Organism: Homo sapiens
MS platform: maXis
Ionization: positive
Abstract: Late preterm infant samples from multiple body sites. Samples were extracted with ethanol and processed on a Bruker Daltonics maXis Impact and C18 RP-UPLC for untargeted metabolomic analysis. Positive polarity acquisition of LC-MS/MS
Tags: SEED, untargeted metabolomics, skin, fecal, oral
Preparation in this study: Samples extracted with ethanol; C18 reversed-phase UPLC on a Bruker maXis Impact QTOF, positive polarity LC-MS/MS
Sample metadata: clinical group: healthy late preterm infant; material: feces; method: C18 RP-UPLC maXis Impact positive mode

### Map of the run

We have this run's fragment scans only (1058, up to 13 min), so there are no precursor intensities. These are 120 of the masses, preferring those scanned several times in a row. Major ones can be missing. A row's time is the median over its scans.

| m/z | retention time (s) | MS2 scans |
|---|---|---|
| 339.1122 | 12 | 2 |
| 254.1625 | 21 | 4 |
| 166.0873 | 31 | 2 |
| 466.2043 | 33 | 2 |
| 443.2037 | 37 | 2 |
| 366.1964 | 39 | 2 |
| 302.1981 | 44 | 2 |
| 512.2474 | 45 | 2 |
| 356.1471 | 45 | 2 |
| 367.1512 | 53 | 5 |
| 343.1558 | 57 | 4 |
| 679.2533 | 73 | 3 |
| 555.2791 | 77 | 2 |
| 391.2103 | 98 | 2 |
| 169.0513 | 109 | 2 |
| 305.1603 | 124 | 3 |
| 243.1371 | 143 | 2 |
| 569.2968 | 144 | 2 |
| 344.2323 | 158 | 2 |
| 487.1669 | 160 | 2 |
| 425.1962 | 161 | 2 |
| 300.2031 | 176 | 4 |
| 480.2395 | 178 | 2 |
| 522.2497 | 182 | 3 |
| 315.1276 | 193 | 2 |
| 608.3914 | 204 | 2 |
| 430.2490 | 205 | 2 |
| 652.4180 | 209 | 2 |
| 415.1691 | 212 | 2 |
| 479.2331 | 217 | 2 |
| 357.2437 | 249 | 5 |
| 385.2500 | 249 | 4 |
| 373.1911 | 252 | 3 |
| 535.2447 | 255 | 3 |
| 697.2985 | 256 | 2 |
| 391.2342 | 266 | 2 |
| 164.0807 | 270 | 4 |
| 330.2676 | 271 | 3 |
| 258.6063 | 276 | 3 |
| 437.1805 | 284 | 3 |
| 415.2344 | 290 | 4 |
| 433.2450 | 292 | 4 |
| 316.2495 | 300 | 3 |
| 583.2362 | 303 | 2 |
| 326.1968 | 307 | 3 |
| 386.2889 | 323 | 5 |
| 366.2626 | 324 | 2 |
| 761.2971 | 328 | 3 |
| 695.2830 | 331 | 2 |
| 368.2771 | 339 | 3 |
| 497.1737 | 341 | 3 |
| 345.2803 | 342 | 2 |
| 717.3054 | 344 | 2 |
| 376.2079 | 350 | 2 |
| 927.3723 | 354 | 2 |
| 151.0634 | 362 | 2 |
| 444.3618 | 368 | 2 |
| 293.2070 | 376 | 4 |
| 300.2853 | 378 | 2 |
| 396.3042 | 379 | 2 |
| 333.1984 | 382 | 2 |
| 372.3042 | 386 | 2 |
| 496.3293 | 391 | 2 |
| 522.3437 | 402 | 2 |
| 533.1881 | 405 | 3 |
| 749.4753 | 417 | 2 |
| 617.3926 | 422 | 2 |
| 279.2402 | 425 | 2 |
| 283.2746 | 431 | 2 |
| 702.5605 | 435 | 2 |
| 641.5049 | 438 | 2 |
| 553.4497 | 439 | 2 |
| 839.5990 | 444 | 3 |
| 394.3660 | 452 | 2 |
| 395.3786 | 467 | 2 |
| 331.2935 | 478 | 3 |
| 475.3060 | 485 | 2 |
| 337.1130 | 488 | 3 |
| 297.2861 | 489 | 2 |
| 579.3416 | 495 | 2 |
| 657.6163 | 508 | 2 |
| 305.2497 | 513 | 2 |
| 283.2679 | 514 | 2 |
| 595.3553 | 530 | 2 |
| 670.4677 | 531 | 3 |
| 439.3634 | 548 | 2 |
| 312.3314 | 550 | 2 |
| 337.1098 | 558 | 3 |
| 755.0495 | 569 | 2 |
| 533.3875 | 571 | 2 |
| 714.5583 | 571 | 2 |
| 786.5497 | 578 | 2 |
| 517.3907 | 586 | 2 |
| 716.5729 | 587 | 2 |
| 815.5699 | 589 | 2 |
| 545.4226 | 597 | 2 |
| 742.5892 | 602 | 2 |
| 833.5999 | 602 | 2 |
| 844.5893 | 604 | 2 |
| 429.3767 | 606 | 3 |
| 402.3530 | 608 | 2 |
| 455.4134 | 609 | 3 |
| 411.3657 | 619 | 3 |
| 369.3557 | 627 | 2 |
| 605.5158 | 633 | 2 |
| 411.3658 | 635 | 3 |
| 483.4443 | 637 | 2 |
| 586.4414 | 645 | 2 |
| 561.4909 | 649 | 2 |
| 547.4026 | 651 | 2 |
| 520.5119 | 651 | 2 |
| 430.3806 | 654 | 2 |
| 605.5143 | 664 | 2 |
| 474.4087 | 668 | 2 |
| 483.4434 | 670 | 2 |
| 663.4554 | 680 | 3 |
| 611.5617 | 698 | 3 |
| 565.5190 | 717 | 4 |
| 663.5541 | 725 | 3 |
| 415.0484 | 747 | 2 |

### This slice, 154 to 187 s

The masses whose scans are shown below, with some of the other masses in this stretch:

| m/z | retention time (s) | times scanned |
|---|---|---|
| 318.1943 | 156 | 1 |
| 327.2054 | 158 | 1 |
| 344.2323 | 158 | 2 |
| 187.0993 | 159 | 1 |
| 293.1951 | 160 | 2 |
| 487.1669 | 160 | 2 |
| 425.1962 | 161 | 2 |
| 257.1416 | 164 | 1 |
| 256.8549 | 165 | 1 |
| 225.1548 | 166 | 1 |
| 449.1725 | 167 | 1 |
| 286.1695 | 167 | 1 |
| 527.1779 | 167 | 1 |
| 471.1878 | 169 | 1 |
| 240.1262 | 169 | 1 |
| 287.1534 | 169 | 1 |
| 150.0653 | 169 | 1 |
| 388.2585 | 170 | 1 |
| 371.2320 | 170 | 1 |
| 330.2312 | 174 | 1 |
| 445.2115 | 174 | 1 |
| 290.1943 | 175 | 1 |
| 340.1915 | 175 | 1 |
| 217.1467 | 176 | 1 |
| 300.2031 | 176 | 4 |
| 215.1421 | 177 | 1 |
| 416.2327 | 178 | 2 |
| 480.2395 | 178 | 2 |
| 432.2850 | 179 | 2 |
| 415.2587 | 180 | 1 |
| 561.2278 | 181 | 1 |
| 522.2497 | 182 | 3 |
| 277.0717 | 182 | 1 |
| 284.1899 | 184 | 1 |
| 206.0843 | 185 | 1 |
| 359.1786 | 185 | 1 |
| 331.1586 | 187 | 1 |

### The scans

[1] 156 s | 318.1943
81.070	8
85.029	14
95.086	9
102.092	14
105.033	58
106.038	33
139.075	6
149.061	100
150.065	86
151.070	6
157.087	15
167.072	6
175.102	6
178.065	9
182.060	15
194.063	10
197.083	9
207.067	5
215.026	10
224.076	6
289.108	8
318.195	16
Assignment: Tentatively the lipid CAR 8:1;O2 (C15H27NO6, [M+H]+).
Peaks:
- 81.070 C6H9+
- 85.029 C4H5O2+
- 95.086 C7H11+
- 102.092 C5H12NO+
- 105.033 C7H5O+
- 139.075 C8H11O2+ (C7H17NO4 lost)
- 149.061 C9H9O2+
- 157.087 C8H13O3+ (C7H15NO3 lost)
- 167.072 C9H11O3+
- 318.195 C15H28NO6+ (precursor)

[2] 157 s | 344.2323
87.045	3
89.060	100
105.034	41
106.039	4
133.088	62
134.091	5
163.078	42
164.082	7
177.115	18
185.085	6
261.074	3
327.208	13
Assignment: Likely heptaethylene glycol, OCCOCCOCCOCCOCCOCCOCCO (C14H30O8, [M+NH4]+). Likely class: Organooxygen compounds.
Structure candidates for C14H30O8 [M+NH4]+, most likely first:
- heptaethylene glycol, OCCOCCOCCOCCOCCOCCOCCO, p=0.88
- none of these, p=0.12
Peaks:
- 89.060 C4H9O2+ from *CCOCCO
- 105.034 C7H5O+
- 133.088 C6H13O3+ from *CCOCCOCCO
- 163.078 C10H11O2+

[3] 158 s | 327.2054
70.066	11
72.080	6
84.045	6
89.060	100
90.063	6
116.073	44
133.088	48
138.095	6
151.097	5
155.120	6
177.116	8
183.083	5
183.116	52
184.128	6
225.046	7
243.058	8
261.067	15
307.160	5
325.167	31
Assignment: Comes out with scan 2, and the two masses fit one molecule, C14H30O8, as [M+NH4]+ there and [M+H]+ here. Going by this scan only: Small ions: 116.073 C5H10NO2+, 89.060 C4H9O2+, 72.080 C4H10N+, 70.066 C4H8N+. Possible markers: 89.060 (polyethylene glycol unit). Formula candidates: C15H27N4O4+ 0.11. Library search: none.

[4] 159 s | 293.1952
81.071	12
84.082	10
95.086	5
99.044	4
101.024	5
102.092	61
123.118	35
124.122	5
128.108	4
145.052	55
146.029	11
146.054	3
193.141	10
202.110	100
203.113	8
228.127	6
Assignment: Small ions: 123.118 C9H15+, 84.082 C5H10N+. No formula scored well. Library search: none.

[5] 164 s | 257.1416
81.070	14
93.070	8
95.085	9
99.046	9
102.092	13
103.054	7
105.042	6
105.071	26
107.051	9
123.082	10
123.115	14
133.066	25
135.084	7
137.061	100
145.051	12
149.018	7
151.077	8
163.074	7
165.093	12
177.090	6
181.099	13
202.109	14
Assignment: C13H21O5+; most likely C13H20O5 as [M+H]+. No structure assigned. This scan alone may not settle the call.
Structure candidates for C13H20O5 [M+H]+, most likely first:
- 2-[4-(3-Hydroxypropyl)-2-methoxyphenoxy]-1,3-propanediol, COc1cc(CCCO)ccc1OC(CO)CO, p=0.40
- none of these, p=0.60
Peaks:
- 81.070 C6H9+ (C7H12O5 lost)
- 93.070 C7H9+ (C6H12O5 lost)
- 95.085 C7H11+ (C6H10O5 lost)
- 99.046 C5H7O2+ (C8H14O3 lost)
- 103.054 C8H7+
- 105.071 C8H9+ (C5H12O5 lost)
- 107.051 C7H7O+ (C6H14O4 lost)
- 123.082 C8H11O+ (C5H10O4 lost)
- 133.066 C9H9O+
- 137.061 C8H9O2+ (C5H12O3 lost)
- 145.051 C6H9O4+ (C7H12O lost)
- 151.077 C9H11O2+ (C4H10O3 lost)
- 165.093 C10H13O2+ (C3H8O3 lost)

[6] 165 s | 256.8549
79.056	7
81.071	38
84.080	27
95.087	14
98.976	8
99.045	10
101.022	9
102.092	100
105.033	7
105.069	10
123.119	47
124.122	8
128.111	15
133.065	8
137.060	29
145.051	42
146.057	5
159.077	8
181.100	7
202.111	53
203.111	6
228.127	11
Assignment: No formula scored well. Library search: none.

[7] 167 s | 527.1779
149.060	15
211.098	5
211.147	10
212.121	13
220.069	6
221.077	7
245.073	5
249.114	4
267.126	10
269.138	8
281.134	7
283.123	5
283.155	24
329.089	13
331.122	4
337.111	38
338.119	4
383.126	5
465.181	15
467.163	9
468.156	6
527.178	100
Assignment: C22H32NaO13+; most likely C22H32O13 as [M+Na]+. No structure assigned. Likely class: Saccharolipids. This scan alone may not settle the call.
Structure candidates for C22H32O13 [M+Na]+, most likely first:
- COc1cc(CC(O)CO)ccc1OC1OC(COC(=O)CC(C)(O)CC(=O)O)C(O)C(O)C1O (in silico), p=0.14
- none of these, p=0.86
Peaks:
- 211.098 C11H15O4+
- 221.077 C10H14NaO4+
- 249.114 C14H17O4+
- 267.126 C14H19O5+
- 331.122 C11H23O11+ (C11H9NaO2 lost)
- 527.178 C22H32NaO13+ (precursor)

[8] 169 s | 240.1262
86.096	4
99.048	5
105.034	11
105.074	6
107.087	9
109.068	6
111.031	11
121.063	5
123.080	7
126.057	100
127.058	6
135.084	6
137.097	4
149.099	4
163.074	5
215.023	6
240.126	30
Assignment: C12H18NO4+; most likely C12H17NO4 as [M+H]+. No structure assigned.
Peaks:
- 86.096 C5H12N+ (C7H6O4 lost)
- 105.034 C7H5O+ (C5H13NO3 lost)
- 107.087 C8H11+ (C4H7NO4 lost)
- 123.080 C8H11O+ (C4H7NO3 lost)
- 126.057 C6H8NO2+ (C6H10O2 lost)
- 137.097 C9H13O+ (C3H5NO3 lost)
- 163.074 C10H11O2+ (C2H7NO2 lost)
- 240.126 C12H18NO4+ (precursor)

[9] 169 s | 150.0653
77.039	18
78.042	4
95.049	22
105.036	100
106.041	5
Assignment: Ion formula probably C7H8N3O+. This scan alone may not settle the call. Much of the strong signal is not assigned to this ion.

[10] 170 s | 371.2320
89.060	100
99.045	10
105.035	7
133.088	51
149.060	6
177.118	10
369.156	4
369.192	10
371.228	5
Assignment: Likely Octaethylene glycol, OCCOCCOCCOCCOCCOCCOCCOCCO (C16H34O9, [M+H]+). Likely class: Organooxygen compounds.
Structure candidates for C16H34O9 [M+H]+, most likely first:
- Octaethylene glycol, OCCOCCOCCOCCOCCOCCOCCOCCO, p=0.90
- none of these, p=0.10
Peaks:
- 89.060 C4H9O2+ from *CCOCCO
- 99.045 C5H7O2+
- 105.035 C7H5O+
- 133.088 C6H13O3+ from *CCOCCOCCO
- 149.060 C9H9O2+
- 371.228 C16H35O9+ (precursor)

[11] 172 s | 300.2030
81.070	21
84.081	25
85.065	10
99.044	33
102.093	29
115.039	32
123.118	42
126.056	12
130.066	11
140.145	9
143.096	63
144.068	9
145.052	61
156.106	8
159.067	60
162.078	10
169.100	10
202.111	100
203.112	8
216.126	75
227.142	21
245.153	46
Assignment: Small ions: 140.145 C9H18N+, 84.081 C5H10N+. Possible markers: 84.081 (lysine or pipecolate immonium). No formula scored well. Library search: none.

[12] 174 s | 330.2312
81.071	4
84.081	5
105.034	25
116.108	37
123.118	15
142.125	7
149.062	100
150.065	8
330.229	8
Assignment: Small ions: 84.081 C5H10N+. Formula candidates: C17H32NO5+ 0.37; C16H33N3O2P+ 0.13. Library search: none.

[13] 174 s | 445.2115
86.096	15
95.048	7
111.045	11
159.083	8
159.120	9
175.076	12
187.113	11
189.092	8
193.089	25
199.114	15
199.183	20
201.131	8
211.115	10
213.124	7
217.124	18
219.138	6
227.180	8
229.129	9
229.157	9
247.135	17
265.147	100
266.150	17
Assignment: Mass differences fit C6H12O6 to 265.147. Small ions: 86.096 C5H12N+. Possible markers: 86.096 (leucine or isoleucine immonium). Formula candidates: C22H29N4O6+ 0.09. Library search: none.

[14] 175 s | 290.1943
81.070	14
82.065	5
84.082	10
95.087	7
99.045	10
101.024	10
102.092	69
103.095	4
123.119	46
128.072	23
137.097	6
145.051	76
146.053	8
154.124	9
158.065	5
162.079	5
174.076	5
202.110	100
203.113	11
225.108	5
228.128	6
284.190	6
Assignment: Small ions: 123.119 C9H15+, 95.087 C7H11+, 84.082 C5H10N+. No formula scored well. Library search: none.

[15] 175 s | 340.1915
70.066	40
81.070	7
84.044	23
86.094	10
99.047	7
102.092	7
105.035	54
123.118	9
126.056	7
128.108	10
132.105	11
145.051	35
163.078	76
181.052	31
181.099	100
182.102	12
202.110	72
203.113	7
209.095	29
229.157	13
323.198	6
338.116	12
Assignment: C16H26N3O5+; most likely C16H25N3O5 as [M+H]+. No structure assigned.
Structure candidates for C16H25N3O5 [M+H]+, most likely first:
- CC(C)CC(NC(=O)C1CCCN1C(=O)C1CCC(=O)N1)C(=O)O (in silico), p=0.06
- CCC(C)C(NC(=O)C1CCCN1C(=O)C1CCC(=O)N1)C(=O)O (in silico), p=0.05
- none of these, p=0.89
Peaks:
- 70.066 C4H8N+
- 81.070 C6H9+
- 84.044 C4H6NO+
- 102.092 C5H12NO+
- 105.035 C7H5O+
- 123.118 C9H15+
- 126.056 C6H8NO2+
- 128.108 C7H14NO+
- 145.051 C6H9O4+ (C10H17N3O lost)
- 181.052 C9H9O4+ (C7H17N3O lost)
- 181.099 C9H13N2O2+ (C7H13NO3 lost)
- 229.157 C11H21N2O3+ (C5H5NO2 lost)

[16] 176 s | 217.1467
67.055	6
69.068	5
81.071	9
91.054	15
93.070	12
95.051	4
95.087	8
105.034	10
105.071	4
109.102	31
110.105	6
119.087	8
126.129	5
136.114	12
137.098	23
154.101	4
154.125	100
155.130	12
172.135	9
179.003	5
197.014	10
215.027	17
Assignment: Small ions: 154.125 C9H16NO+, 136.114 C9H14N+, 95.087 C7H11+, 81.071 C6H9+, 67.055 C5H7+. No formula scored well. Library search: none.

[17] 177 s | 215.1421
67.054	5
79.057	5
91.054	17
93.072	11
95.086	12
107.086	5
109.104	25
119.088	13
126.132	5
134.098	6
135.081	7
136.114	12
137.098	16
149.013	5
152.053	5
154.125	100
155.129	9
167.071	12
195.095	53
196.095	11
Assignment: Ion formula probably C10H19N2O3+.
Structure candidates for C10H18N2O3 [M+H]+, most likely first:
- 2-[1-[(carbamoylamino)methyl]cyclohexyl]acetic acid, NC(=O)NCC1(CC(=O)O)CCCCC1, p=0.22
- none of these, p=0.78
Peaks:
- 67.054 C5H7+ (C5H12N2O3 lost)
- 91.054 C7H7+
- 95.086 C7H11+ (C3H8N2O3 lost)
- 107.086 C8H11+ (C2H8N2O3 lost)
- 119.088 C9H11+
- 134.098 C9H12N+
- 135.081 C9H11O+
- 136.114 C9H14N+ (CH5NO3 lost)
- 137.098 C9H13O+ (CH6N2O2 lost)
- 154.125 C9H16NO+ (CH3NO2 lost)

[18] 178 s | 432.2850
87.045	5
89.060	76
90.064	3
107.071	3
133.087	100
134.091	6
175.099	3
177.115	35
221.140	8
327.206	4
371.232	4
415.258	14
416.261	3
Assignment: Likely Nonaethylene glycol, OCCOCCOCCOCCOCCOCCOCCOCCOCCO (C18H38O10, [M+NH4]+). Likely class: Organooxygen compounds.
Structure candidates for C18H38O10 [M+NH4]+, most likely first:
- Nonaethylene glycol, OCCOCCOCCOCCOCCOCCOCCOCCOCCO, p=0.87
- none of these, p=0.13
Peaks:
- 87.045 C4H7O2+
- 89.060 C4H9O2+ from *CCOCCO
- 133.087 C6H13O3+ from *CCOCCOCCO
- 177.115 C8H17O4+ from *CCOCCOCCOCCO
- 221.140 C10H21O5+ from *CCOCCOCCOCCOCCO
- 415.258 C18H39O10+ (NH3 lost)

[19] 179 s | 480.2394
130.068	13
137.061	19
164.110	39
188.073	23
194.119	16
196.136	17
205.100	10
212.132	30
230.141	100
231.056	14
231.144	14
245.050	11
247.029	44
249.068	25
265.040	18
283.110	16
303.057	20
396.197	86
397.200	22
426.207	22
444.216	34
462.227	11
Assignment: C23H34N3O8+; most likely C23H33N3O8 as [M+H]+. No structure assigned. Likely class: Carboxylic acids and derivatives. This scan alone may not settle the call.
Structure candidates for C23H33N3O8 [M+H]+, most likely first:
- CC(C)CC(NCC(=O)C(O)C(O)C(O)CO)C(=O)NC(Cc1c[nH]c2ccccc12)C(=O)O (in silico), p=0.12
- CCC(C)C(NCC(=O)C(O)C(O)C(O)CO)C(=O)NC(Cc1c[nH]c2ccccc12)C(=O)O (in silico), p=0.04
- none of these, p=0.84
Peaks:
- 130.068 C9H8N+
- 137.061 C8H9O2+
- 188.073 C11H10NO2+
- 194.119 C11H16NO2+
- 196.136 C11H18NO2+
- 230.141 C11H20NO4+
- 249.068 C15H9N2O2+
- 396.197 C22H26N3O4+
- 426.207 C23H28N3O5+ (3 H2O lost)
- 444.216 C23H30N3O6+ (2 H2O lost)
- 462.227 C23H32N3O7+ (H2O lost)

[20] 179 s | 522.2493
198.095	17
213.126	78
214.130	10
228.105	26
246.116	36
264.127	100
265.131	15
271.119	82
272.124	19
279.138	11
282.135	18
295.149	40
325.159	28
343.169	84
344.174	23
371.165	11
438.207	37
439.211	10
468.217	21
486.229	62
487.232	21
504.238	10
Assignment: C25H36N3O9+; most likely C25H35N3O9 as [M+H]+. No structure assigned. Likely class: Carboxylic acids and derivatives. This scan alone may not settle the call.
Structure candidates for C25H35N3O9 [M+H]+, most likely first:
- O=C(CNC(Cc1ccccc1)C(=O)N1CCCC1C(=O)N1CCCC1C(=O)O)C(O)C(O)C(O)CO (in silico), p=0.12
- O=C(O)C1CCCN1C(=O)C1CCCN1C(=O)C(Cc1ccccc1)NCC1(O)OC(CO)C(O)C1O (in silico), p=0.03
- none of these, p=0.85
Peaks:
- 198.095 C13H12NO+
- 228.105 C14H14NO2+
- 271.119 C13H19O6+
- 282.135 C14H20NO5+
- 438.207 C24H28N3O5+
- 468.217 C25H30N3O6+ (3 H2O lost)
- 486.229 C25H32N3O7+ (2 H2O lost)
- 504.238 C25H34N3O8+ (H2O lost)

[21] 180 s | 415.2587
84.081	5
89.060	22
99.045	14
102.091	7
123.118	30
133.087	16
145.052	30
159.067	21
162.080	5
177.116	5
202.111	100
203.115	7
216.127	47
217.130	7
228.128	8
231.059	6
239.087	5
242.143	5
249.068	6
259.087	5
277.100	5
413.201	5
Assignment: Appears at about the same time as scan 18, and together they fit one molecule, C18H38O10, as [M+NH4]+ there and [M+H]+ here. That would make the ion C18H39O10+.

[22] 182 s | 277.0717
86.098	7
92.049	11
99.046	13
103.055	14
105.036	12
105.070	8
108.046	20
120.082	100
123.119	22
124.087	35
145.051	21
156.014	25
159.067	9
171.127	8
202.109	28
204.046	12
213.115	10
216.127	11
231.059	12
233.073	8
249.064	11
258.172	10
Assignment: Small ions: 120.082 C8H10N+, 86.098 C5H12N+. Possible markers: 120.082 (phenylalanine immonium). No formula scored well. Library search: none.

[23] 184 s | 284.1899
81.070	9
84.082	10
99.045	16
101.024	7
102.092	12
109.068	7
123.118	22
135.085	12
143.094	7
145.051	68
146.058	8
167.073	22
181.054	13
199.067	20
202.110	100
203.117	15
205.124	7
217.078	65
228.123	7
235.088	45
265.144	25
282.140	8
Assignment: Small ions: 84.082 C5H10N+. No formula scored well. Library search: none.

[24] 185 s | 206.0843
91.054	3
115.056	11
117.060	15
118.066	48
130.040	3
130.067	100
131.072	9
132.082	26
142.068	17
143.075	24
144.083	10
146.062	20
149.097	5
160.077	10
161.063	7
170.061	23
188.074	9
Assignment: Likely Indolelactic acid, O=C(O)C(O)Cc1c[nH]c2ccccc12 (C11H11NO3, [M+H]+). Likely class: Indoles and derivatives.
Structure candidates for C11H11NO3 [M+H]+, most likely first:
- Indolelactic acid, O=C(O)C(O)Cc1c[nH]c2ccccc12, p=0.90
- none of these, p=0.10
Peaks:
- 115.056 C9H7+ (C2H5NO3 lost)
- 118.066 C8H8N+ from *c1c[nH]c2ccccc12
- 130.067 C9H8N+ indolylmethyl (quinolinium)
- 132.082 C9H10N+ from *Cc1c[nH]c2ccccc12
- 142.068 C10H8N+ (CH2O2 + H2O lost)
- 144.083 C10H10N+ (CH2O3 lost)
- 146.062 C9H8NO+ (C2H4O2 lost)
- 160.077 C10H10NO+ (CH2O2 lost)
- 170.061 C11H8NO+ (2 H2O lost)

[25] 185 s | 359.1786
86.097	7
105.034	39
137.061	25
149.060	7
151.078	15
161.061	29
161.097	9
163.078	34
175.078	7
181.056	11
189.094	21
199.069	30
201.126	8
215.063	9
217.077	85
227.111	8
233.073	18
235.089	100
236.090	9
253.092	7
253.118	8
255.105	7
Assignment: Small ions: 86.097 C5H12N+. Formula candidates: C20H24FN2O3+ 0.12. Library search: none.

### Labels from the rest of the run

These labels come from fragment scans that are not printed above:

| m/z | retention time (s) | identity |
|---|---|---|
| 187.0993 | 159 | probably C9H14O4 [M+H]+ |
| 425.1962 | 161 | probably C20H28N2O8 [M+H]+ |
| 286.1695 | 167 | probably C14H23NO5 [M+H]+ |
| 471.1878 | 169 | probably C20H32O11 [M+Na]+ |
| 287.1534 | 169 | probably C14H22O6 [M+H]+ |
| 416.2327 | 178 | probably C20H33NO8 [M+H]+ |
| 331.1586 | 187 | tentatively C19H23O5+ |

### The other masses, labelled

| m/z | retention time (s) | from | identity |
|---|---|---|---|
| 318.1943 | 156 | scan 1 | tentatively CAR 8:1;O2, C15H27NO6 [M+H]+ |
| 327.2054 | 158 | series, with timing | probably [M+H]+ of the molecule that gives 344.2323 (likely heptaethylene glycol), usually a lab contaminant |
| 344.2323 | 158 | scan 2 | likely heptaethylene glycol, C14H30O8 [M+NH4]+, usually a lab contaminant |
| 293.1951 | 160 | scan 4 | unlabelled |
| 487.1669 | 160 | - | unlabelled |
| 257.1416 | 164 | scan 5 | probably C13H20O5 [M+H]+ |
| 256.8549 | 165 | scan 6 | unlabelled |
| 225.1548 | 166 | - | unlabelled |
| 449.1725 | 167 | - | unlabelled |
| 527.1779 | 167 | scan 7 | probably C22H32O13 [M+Na]+ |
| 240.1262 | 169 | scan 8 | probably C12H17NO4 [M+H]+ |
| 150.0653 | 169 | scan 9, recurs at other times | tentatively C7H8N3O+ (the spectrum may be mixed) (perhaps background, or a peak's tail) |
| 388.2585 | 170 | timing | probably [M+NH4]+ of the molecule that gives 371.2320 (likely Octaethylene glycol), usually a lab contaminant |
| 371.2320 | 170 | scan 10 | likely Octaethylene glycol, C16H34O9 [M+H]+, usually a lab contaminant |
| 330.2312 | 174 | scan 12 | unlabelled |
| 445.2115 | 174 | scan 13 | unlabelled |
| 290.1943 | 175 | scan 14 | unlabelled |
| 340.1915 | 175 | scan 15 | probably C16H25N3O5 [M+H]+ |
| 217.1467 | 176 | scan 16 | unlabelled |
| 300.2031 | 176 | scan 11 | unlabelled |
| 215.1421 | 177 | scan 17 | tentatively C10H19N2O3+ |
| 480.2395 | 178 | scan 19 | probably C23H33N3O8 [M+H]+ |
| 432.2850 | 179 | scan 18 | likely Nonaethylene glycol, C18H38O10 [M+NH4]+, usually a lab contaminant |
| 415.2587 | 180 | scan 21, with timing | probably [M+H]+ of the molecule that gives 432.2850 (likely Nonaethylene glycol), usually a lab contaminant |
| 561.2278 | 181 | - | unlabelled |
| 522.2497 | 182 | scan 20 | probably C25H35N3O9 [M+H]+ |
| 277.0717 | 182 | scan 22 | unlabelled |
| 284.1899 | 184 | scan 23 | unlabelled |
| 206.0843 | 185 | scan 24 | likely Indolelactic acid, C11H11NO3 [M+H]+ |
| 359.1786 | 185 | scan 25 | unlabelled |

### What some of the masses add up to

- At 158 s, 2 masses probably come from one molecule, likely heptaethylene glycol (C14H30O8), usually a lab contaminant: 344.2323 [M+NH4]+ and 327.2054 [M+H]+.
- At 170 s, 2 masses probably come from one molecule, likely Octaethylene glycol (C16H34O9), usually a lab contaminant: 371.2320 [M+H]+ and 388.2585 [M+NH4]+.
- At 179 s, 2 masses probably come from one molecule, likely Nonaethylene glycol (C18H38O10), usually a lab contaminant: 432.2850 [M+NH4]+ and 415.2587 [M+H]+.